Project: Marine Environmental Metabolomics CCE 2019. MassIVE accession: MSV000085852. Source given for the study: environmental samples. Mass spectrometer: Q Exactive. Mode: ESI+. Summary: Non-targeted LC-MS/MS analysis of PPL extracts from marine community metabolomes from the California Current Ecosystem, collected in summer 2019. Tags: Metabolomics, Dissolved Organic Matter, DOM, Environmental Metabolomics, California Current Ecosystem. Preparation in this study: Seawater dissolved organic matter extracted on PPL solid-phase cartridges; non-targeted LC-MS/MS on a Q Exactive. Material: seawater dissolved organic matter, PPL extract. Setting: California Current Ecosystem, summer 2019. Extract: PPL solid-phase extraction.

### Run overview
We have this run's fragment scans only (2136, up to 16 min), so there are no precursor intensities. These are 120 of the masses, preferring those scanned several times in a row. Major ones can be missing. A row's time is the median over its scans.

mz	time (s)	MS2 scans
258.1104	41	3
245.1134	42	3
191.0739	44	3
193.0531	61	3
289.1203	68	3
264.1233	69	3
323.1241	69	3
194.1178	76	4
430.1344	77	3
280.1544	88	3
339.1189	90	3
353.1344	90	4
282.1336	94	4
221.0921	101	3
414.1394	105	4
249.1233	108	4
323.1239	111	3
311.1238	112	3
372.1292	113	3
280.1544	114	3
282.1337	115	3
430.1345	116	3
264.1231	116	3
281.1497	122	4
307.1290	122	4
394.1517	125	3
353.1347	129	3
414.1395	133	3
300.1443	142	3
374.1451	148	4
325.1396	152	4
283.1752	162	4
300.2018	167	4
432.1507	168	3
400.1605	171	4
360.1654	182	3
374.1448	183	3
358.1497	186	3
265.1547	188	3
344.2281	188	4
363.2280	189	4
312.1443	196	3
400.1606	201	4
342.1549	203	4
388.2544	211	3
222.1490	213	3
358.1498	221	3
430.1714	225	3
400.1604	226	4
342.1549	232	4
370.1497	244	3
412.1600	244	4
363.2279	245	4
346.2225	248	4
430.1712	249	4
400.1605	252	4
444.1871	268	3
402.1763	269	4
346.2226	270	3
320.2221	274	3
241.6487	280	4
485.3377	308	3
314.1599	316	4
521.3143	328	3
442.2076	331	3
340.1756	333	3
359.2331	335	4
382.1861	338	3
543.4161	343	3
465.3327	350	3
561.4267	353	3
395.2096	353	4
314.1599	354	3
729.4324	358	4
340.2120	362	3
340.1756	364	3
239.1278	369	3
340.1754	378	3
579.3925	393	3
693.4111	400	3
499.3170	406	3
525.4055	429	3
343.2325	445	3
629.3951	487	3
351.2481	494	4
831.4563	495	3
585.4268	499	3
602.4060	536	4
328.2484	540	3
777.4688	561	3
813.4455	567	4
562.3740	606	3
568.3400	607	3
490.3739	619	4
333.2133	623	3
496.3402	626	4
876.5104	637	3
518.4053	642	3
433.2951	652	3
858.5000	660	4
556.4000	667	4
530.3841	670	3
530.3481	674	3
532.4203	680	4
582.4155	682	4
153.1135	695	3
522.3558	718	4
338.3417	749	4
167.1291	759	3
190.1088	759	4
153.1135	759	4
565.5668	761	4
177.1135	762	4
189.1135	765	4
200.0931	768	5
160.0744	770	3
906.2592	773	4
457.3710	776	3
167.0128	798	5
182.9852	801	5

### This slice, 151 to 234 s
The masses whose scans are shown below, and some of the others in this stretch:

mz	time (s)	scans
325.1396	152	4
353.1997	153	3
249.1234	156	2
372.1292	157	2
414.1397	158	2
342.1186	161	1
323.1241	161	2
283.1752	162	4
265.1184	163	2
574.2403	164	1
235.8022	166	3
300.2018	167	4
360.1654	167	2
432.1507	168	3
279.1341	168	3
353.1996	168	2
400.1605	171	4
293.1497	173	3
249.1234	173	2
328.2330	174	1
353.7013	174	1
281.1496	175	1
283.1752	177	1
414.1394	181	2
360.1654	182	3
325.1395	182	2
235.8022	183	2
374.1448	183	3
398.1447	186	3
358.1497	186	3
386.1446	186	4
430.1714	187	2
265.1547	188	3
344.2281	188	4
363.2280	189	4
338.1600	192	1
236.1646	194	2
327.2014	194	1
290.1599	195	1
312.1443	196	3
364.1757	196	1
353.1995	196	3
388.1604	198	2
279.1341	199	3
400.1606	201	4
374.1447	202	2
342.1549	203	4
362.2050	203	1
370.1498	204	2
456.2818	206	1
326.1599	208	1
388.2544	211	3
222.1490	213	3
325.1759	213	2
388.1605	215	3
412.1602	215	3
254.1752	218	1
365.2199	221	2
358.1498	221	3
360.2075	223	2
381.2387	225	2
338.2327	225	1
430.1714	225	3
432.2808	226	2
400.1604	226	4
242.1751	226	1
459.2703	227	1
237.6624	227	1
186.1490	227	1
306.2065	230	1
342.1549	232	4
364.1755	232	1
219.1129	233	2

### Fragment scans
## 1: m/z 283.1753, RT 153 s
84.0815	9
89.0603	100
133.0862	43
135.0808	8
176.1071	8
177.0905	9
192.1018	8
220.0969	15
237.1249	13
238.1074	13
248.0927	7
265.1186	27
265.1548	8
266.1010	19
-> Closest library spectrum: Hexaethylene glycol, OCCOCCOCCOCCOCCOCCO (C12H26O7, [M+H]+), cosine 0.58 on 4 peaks; too weak to name it. Formula candidates: C12H27O7+, score 0.25. By mass alone: 89.0603 C4H9O2+, 84.0815 C5H10N+. Often a marker: 89.0603 (polyethylene glycol unit); isomers are possible.

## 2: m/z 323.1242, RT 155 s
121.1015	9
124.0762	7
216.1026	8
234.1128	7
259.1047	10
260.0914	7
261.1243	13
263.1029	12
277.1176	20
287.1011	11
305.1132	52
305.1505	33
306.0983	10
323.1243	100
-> C15H19N2O6+; most likely C15H18N2O6 as [M+H]+. No structure assigned.

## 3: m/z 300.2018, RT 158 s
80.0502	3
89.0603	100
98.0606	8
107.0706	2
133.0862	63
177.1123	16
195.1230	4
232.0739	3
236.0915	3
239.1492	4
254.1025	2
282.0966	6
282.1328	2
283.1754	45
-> [M+NH4]+ of C12H26O7: Hexaethylene glycol, OCCOCCOCCOCCOCCOCCO. Class: Organooxygen compounds.
Peak formulas, by exact mass:
  283.1754 C12H27O7+ (NH3 lost)
  195.1230 C8H19O5+ (piece *OCCOCCOCCOCCO)
  89.0603 C4H9O2+ (piece *CCOCCO)
Structure candidates for C12H26O7 [M+NH4]+, most likely first:
  Hexaethylene glycol, OCCOCCOCCOCCOCCOCCO, p=94%
  something else, p=6%

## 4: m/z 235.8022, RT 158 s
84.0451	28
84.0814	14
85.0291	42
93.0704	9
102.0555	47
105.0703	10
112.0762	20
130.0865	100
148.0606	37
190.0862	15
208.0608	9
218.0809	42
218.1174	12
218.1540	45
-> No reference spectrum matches. Formula: undetermined.

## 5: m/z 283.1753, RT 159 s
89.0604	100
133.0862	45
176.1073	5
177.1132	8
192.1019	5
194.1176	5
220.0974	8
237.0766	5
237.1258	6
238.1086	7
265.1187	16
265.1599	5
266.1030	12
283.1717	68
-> Appears at about the same time as scan 3, and together they fit one molecule, C12H26O7, as [M+NH4]+ there and [M+H]+ here. Without that clue: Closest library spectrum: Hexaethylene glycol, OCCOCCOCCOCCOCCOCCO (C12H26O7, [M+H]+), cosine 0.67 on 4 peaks; too weak to name it. Formula candidates: C12H27O7+, score 0.42. By mass alone: 89.0604 C4H9O2+. Often a marker: 89.0604 (polyethylene glycol unit); isomers are possible.

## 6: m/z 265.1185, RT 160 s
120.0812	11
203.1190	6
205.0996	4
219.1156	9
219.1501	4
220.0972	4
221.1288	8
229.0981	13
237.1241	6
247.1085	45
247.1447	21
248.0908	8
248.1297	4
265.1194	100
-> The ion is C13H17N2O4+.
Peak formulas, by exact mass:
  265.1194 precursor
  247.1085 C13H15N2O3+ (H2O lost)
  237.1241 C12H17N2O3+ (CO lost)
  229.0981 C13H13N2O2+ (2 H2O lost)
  221.1288 C12H17N2O2+ (CO2 lost)
  220.0972 C12H14NO3+ (CH3NO lost)
  203.1190 C12H15N2O+ (CH2O3 lost)
  120.0812 C8H10N+

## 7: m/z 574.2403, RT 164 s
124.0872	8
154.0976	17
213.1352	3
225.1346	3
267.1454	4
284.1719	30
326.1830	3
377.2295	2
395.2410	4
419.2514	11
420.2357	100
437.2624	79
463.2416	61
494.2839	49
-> Best ion formula, uncertain: C21H36N9O8S+.
Peak formulas, by exact mass:
  494.2839 C21H36N9O5+ (SO3 lost)
  463.2416 C20H31N8O5+
  437.2624 C19H33N8O4+
  419.2514 C18H35N4O7+
  154.0976 C7H12N3O+
  124.0872 C6H10N3+

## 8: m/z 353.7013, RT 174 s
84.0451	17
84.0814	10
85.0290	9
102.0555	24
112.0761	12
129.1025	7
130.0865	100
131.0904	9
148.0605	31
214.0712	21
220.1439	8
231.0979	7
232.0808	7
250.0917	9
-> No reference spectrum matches. Formula: undetermined. By mass alone: 130.0865 C6H12NO2+, 129.1025 C6H13N2O+, 112.0761 C6H10NO+, 102.0555 C4H8NO2+, 85.0290 C4H5O2+, 84.0814 C5H10N+, 84.0451 C4H6NO+. Often a marker: 84.0451 (glutamate or glutamine fragment); isomers are possible.

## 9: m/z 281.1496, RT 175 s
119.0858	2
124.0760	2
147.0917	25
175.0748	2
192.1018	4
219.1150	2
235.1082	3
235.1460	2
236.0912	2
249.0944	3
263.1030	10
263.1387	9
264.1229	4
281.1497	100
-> The ion is C14H21N2O4+.
Peak formulas, by exact mass:
  281.1497 precursor
  235.1082 C12H15N2O3+ (C2H6O lost)
  192.1018 C11H14NO2+ (C3H7NO2 lost)
  147.0917 C9H11N2+
  124.0760 C7H10NO+
  119.0858 C9H11+

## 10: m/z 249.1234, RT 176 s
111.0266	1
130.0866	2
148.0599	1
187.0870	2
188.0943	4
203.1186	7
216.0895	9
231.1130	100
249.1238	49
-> C13H17N2O3+; most likely C13H16N2O3 as [M+H]+. No structure assigned.
Peak formulas, by exact mass:
  249.1238 precursor
  231.1130 C13H15N2O2+ (H2O lost)
  203.1186 C12H15N2O+ (CH2O2 lost)
Structure candidates for C13H16N2O3 [M+H]+, most likely first:
  Cc1c(N)c(O)c2c(C)c3n(c2c1O)CCC3O, p=5%
  Cc1c(CO)c2c(n1C)C(=O)C=C(N(C)C)C2=O, p=5%
  CC1=C(N2CC2)C(=O)C(CCO)=C(N2CC2)C1=O, p=3%
  something else, p=87%

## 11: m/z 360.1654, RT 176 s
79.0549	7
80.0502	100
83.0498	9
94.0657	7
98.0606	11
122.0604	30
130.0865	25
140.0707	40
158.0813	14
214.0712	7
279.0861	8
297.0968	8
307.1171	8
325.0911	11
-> Best ion formula, uncertain: C16H26NO8+.
Peak formulas, by exact mass:
  214.0712 C9H12NO5+
  158.0813 C7H12NO3+
  140.0707 C7H10NO2+
  130.0865 C6H12NO2+
  122.0604 C7H8NO+
  98.0606 C5H8NO+
  94.0657 C6H8N+
  83.0498 C5H7O+
  80.0502 C5H6N+
  79.0549 C6H7+

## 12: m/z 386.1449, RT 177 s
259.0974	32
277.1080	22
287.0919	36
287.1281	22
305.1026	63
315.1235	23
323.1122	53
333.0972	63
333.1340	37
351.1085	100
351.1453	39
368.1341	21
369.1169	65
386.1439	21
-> The ion is C17H24NO9+.
Peak formulas, by exact mass:
  386.1439 precursor
  368.1341 C17H22NO8+ (H2O lost)
  351.1085 C17H19O8+ (H2O + NH3 lost)
  333.0972 C17H17O7+ (2 H2O + NH3 lost)
  305.1026 C16H17O6+
  287.0919 C16H15O5+
  277.1080 C15H17O5+
  259.0974 C15H15O4+

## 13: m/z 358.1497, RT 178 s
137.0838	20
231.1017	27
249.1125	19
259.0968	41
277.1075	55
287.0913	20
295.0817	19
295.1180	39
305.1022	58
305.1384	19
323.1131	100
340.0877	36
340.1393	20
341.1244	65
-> The ion is C16H24NO8+.
Peak formulas, by exact mass:
  341.1244 C16H21O8+ (NH3 lost)
  340.1393 C16H22NO7+ (H2O lost)
  323.1131 C16H19O7+ (H2O + NH3 lost)
  305.1022 C16H17O6+ (2 H2O + NH3 lost)
  295.1180 C15H19O6+ (CH5NO2 lost)
  295.0817 C14H15O7+
  277.1075 C15H17O5+
  259.0968 C15H15O4+
  249.1125 C14H17O4+
  231.1017 C14H15O3+

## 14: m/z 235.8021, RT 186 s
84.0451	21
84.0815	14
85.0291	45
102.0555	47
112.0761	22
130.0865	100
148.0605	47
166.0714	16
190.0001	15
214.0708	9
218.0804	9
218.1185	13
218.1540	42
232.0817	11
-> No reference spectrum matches. Formula: undetermined.

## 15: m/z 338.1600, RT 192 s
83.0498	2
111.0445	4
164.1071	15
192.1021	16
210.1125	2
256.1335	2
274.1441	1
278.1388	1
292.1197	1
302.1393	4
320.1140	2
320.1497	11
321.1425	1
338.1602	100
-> C17H24NO6+; most likely C17H23NO6 as [M+H]+. No structure assigned.
Peak formulas, by exact mass:
  338.1602 precursor
  320.1497 C17H22NO5+ (H2O lost)
  302.1393 C17H20NO4+ (2 H2O lost)
  292.1197 C15H18NO5+ (C2H6O lost)
  278.1388 C15H20NO4+ (C2H4O2 lost)
  274.1441 C16H20NO3+ (CH2O2 + H2O lost)
  256.1335 C16H18NO2+
  210.1125 C11H16NO3+
  192.1021 C11H14NO2+
  164.1071 C10H14NO+
  111.0445 C6H7O2+
  83.0498 C5H7O+

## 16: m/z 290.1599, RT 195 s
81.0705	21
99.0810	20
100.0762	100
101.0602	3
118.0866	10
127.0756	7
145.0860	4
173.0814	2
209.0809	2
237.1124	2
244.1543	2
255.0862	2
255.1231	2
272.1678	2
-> C13H24NO6+; most likely C13H23NO6 as [M+H]+. No structure assigned.
Peak formulas, by exact mass:
  127.0756 C7H11O2+
  118.0866 C5H12NO2+
  100.0762 C5H10NO+
  99.0810 C6H11O+
  81.0705 C6H9+

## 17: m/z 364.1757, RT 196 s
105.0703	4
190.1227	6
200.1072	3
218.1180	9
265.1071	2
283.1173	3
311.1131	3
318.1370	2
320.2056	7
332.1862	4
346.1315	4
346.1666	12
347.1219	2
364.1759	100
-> The ion is C19H26NO6+.
Peak formulas, by exact mass:
  364.1759 precursor
  346.1666 C19H24NO5+ (H2O lost)
  265.1071 C14H17O5+ (C5H9NO lost)
  218.1180 C13H16NO2+
  200.1072 C13H14NO+
  190.1227 C12H16NO+
  105.0703 C8H9+

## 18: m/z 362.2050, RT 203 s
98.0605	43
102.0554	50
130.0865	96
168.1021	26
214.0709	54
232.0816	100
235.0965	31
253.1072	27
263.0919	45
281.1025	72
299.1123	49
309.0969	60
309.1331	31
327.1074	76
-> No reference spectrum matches. Formula: undetermined. By mass alone: 130.0865 C6H12NO2+, 102.0554 C4H8NO2+, 98.0605 C5H8NO+.

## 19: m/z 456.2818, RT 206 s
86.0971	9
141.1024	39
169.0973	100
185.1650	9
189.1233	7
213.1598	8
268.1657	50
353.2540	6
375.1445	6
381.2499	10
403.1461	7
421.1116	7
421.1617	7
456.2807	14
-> C21H38N5O6+; most likely C21H37N5O6 as [M+H]+. No structure assigned.
Peak formulas, by exact mass:
  456.2807 precursor
  381.2499 C19H33N4O4+ (C2H5NO2 lost)
  268.1657 C13H22N3O3+
  213.1598 C11H21N2O2+
  189.1233 C8H17N2O3+
  185.1650 C10H21N2O+
  169.0973 C8H13N2O2+
  141.1024 C7H13N2O+
  86.0971 C5H12N+

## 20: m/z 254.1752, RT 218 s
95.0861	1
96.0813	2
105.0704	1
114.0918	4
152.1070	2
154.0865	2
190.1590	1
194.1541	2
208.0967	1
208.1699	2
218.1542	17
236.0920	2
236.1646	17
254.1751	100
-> C14H24NO3+; most likely C14H23NO3 as [M+H]+. No structure assigned.
Peak formulas, by exact mass:
  254.1751 precursor
  236.1646 C14H22NO2+ (H2O lost)
  218.1542 C14H20NO+ (2 H2O lost)
  208.1699 C13H22NO+ (CH2O2 lost)
  194.1541 C12H20NO+ (C2H4O2 lost)
  190.1590 C13H20N+ (CH2O2 + H2O lost)
  154.0865 C8H12NO2+
  152.1070 C9H14NO+
  114.0918 C6H12NO+
  105.0704 C8H9+
  96.0813 C6H10N+
  95.0861 C7H11+

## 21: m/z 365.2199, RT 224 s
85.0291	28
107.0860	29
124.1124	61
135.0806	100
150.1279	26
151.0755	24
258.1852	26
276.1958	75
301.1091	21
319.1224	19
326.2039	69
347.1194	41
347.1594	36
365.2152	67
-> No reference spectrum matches. Formula: undetermined. By mass alone: 150.1279 C10H16N+, 135.0806 C9H11O+, 124.1124 C8H14N+, 107.0860 C8H11+, 85.0291 C4H5O2+.

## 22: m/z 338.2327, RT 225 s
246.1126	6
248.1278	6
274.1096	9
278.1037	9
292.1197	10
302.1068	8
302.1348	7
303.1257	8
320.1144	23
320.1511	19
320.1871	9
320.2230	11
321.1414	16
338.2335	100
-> Best ion formula, uncertain: C19H32NO4+.

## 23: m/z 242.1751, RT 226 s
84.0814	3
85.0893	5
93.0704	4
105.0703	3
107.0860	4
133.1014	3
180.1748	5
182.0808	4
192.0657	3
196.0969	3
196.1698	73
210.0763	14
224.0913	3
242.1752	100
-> C13H24NO3+; most likely C13H23NO3 as [M+H]+. No structure assigned.
Peak formulas, by exact mass:
  242.1752 precursor
  196.1698 C12H22NO+ (CH2O2 lost)
  180.1748 C12H22N+ (CH2O3 lost)
  107.0860 C8H11+
  105.0703 C8H9+
  93.0704 C7H9+

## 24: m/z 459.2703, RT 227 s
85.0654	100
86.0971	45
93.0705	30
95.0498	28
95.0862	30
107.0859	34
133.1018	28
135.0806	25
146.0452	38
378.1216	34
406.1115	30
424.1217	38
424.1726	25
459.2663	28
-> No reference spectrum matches. Formula: undetermined. By mass alone: 146.0452 C5H8NO4+, 135.0806 C9H11O+, 107.0859 C8H11+, 95.0862 C7H11+, 95.0498 C6H7O+, 93.0705 C7H9+, 86.0971 C5H12N+, 85.0654 C5H9O+. Often a marker: 86.0971 (leucine or isoleucine immonium); isomers are possible.

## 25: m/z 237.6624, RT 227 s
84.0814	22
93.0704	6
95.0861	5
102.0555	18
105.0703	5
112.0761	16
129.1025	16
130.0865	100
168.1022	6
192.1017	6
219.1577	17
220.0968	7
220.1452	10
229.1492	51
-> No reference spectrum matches. Formula: undetermined.

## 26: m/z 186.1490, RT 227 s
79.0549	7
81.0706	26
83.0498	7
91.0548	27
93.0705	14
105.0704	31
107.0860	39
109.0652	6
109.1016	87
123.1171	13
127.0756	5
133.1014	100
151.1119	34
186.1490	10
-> The ion is C10H20NO2+.
Peak formulas, by exact mass:
  186.1490 precursor
  151.1119 C10H15O+ (H2O + NH3 lost)
  127.0756 C7H11O2+ (C3H9N lost)
  123.1171 C9H15+ (CH5NO2 lost)
  109.1016 C8H13+ (C2H7NO2 lost)
  109.0652 C7H9O+
  107.0860 C8H11+
  105.0704 C8H9+
  93.0705 C7H9+
  91.0548 C7H7+
  83.0498 C5H7O+
  81.0706 C6H9+
  79.0549 C6H7+

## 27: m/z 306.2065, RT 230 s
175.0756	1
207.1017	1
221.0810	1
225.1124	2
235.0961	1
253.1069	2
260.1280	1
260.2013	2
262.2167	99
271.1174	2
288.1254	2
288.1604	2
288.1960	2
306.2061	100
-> Best ion formula, uncertain: C18H28NO3+.
Peak formulas, by exact mass:
  306.2061 precursor
  262.2167 C17H28NO+ (CO2 lost)

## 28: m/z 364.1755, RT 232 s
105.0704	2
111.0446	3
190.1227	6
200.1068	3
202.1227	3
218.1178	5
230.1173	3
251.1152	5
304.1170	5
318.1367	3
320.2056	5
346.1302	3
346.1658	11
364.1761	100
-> The ion is C19H26NO6+.
Peak formulas, by exact mass:
  364.1761 precursor
  346.1658 C19H24NO5+ (H2O lost)
  251.1152 C13H17NO4+•
  218.1178 C13H16NO2+
  202.1227 C13H16NO+
  200.1068 C13H14NO+
  190.1227 C12H16NO+
  111.0446 C6H7O2+
  105.0704 C8H9+

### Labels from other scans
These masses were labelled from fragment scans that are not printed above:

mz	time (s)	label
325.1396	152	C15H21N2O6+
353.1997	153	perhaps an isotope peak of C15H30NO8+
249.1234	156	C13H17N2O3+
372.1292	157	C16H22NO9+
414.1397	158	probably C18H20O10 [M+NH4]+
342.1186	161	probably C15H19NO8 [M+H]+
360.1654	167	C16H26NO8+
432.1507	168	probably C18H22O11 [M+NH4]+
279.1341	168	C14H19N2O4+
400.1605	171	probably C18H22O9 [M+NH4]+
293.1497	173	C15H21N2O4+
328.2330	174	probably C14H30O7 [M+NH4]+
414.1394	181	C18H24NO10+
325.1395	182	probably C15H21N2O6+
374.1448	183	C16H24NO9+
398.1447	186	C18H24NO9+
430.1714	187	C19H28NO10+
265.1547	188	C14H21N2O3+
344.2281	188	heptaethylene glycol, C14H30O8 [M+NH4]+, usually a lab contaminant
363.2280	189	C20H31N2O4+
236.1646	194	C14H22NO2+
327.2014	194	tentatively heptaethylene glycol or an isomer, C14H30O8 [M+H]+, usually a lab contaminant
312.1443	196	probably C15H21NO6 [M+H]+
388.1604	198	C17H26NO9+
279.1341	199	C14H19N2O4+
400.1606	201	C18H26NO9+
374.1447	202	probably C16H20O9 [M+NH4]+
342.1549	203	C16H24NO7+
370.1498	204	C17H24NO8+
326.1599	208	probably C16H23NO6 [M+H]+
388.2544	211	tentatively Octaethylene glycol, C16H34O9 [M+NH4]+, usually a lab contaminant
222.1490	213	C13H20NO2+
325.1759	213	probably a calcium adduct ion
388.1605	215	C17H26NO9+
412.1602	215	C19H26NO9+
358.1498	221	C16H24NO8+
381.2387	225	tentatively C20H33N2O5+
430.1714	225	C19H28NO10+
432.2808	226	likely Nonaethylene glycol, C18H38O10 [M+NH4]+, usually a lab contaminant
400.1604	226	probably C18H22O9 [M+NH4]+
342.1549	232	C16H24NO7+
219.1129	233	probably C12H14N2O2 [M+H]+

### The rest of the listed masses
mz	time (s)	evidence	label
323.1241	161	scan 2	probably C15H18N2O6 [M+H]+
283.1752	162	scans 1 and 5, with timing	probably [M+H]+ of the molecule that gives 300.2018 (Hexaethylene glycol), usually a lab contaminant
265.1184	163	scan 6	C13H17N2O4+
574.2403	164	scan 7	tentatively C21H36N9O8S+
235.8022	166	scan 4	unlabelled
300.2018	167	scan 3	Hexaethylene glycol, C12H26O7 [M+NH4]+, usually a lab contaminant
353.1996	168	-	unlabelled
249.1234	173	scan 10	probably C13H16N2O3 [M+H]+
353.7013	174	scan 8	unlabelled
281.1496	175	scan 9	C14H21N2O4+
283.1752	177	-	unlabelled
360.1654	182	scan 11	tentatively C16H26NO8+
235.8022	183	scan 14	unlabelled
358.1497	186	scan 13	C16H24NO8+
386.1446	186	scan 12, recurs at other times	C17H24NO9+ (perhaps background, or a peak's tail)
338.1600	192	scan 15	probably C17H23NO6 [M+H]+
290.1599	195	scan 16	probably C13H23NO6 [M+H]+
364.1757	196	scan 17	C19H26NO6+
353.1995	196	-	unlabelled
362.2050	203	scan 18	unlabelled
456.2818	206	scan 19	probably C21H37N5O6 [M+H]+
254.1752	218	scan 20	probably C14H23NO3 [M+H]+
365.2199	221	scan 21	unlabelled
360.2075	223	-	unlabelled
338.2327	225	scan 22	tentatively C19H32NO4+
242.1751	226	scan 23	probably C13H23NO3 [M+H]+
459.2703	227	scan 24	unlabelled
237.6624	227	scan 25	unlabelled
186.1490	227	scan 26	C10H20NO2+
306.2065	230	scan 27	tentatively C18H28NO3+
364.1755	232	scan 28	C19H26NO6+

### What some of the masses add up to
- At 167 s, 2 masses probably come from one molecule, Hexaethylene glycol (C12H26O7), usually a lab contaminant: 300.2018 [M+NH4]+ and 283.1752 [M+H]+.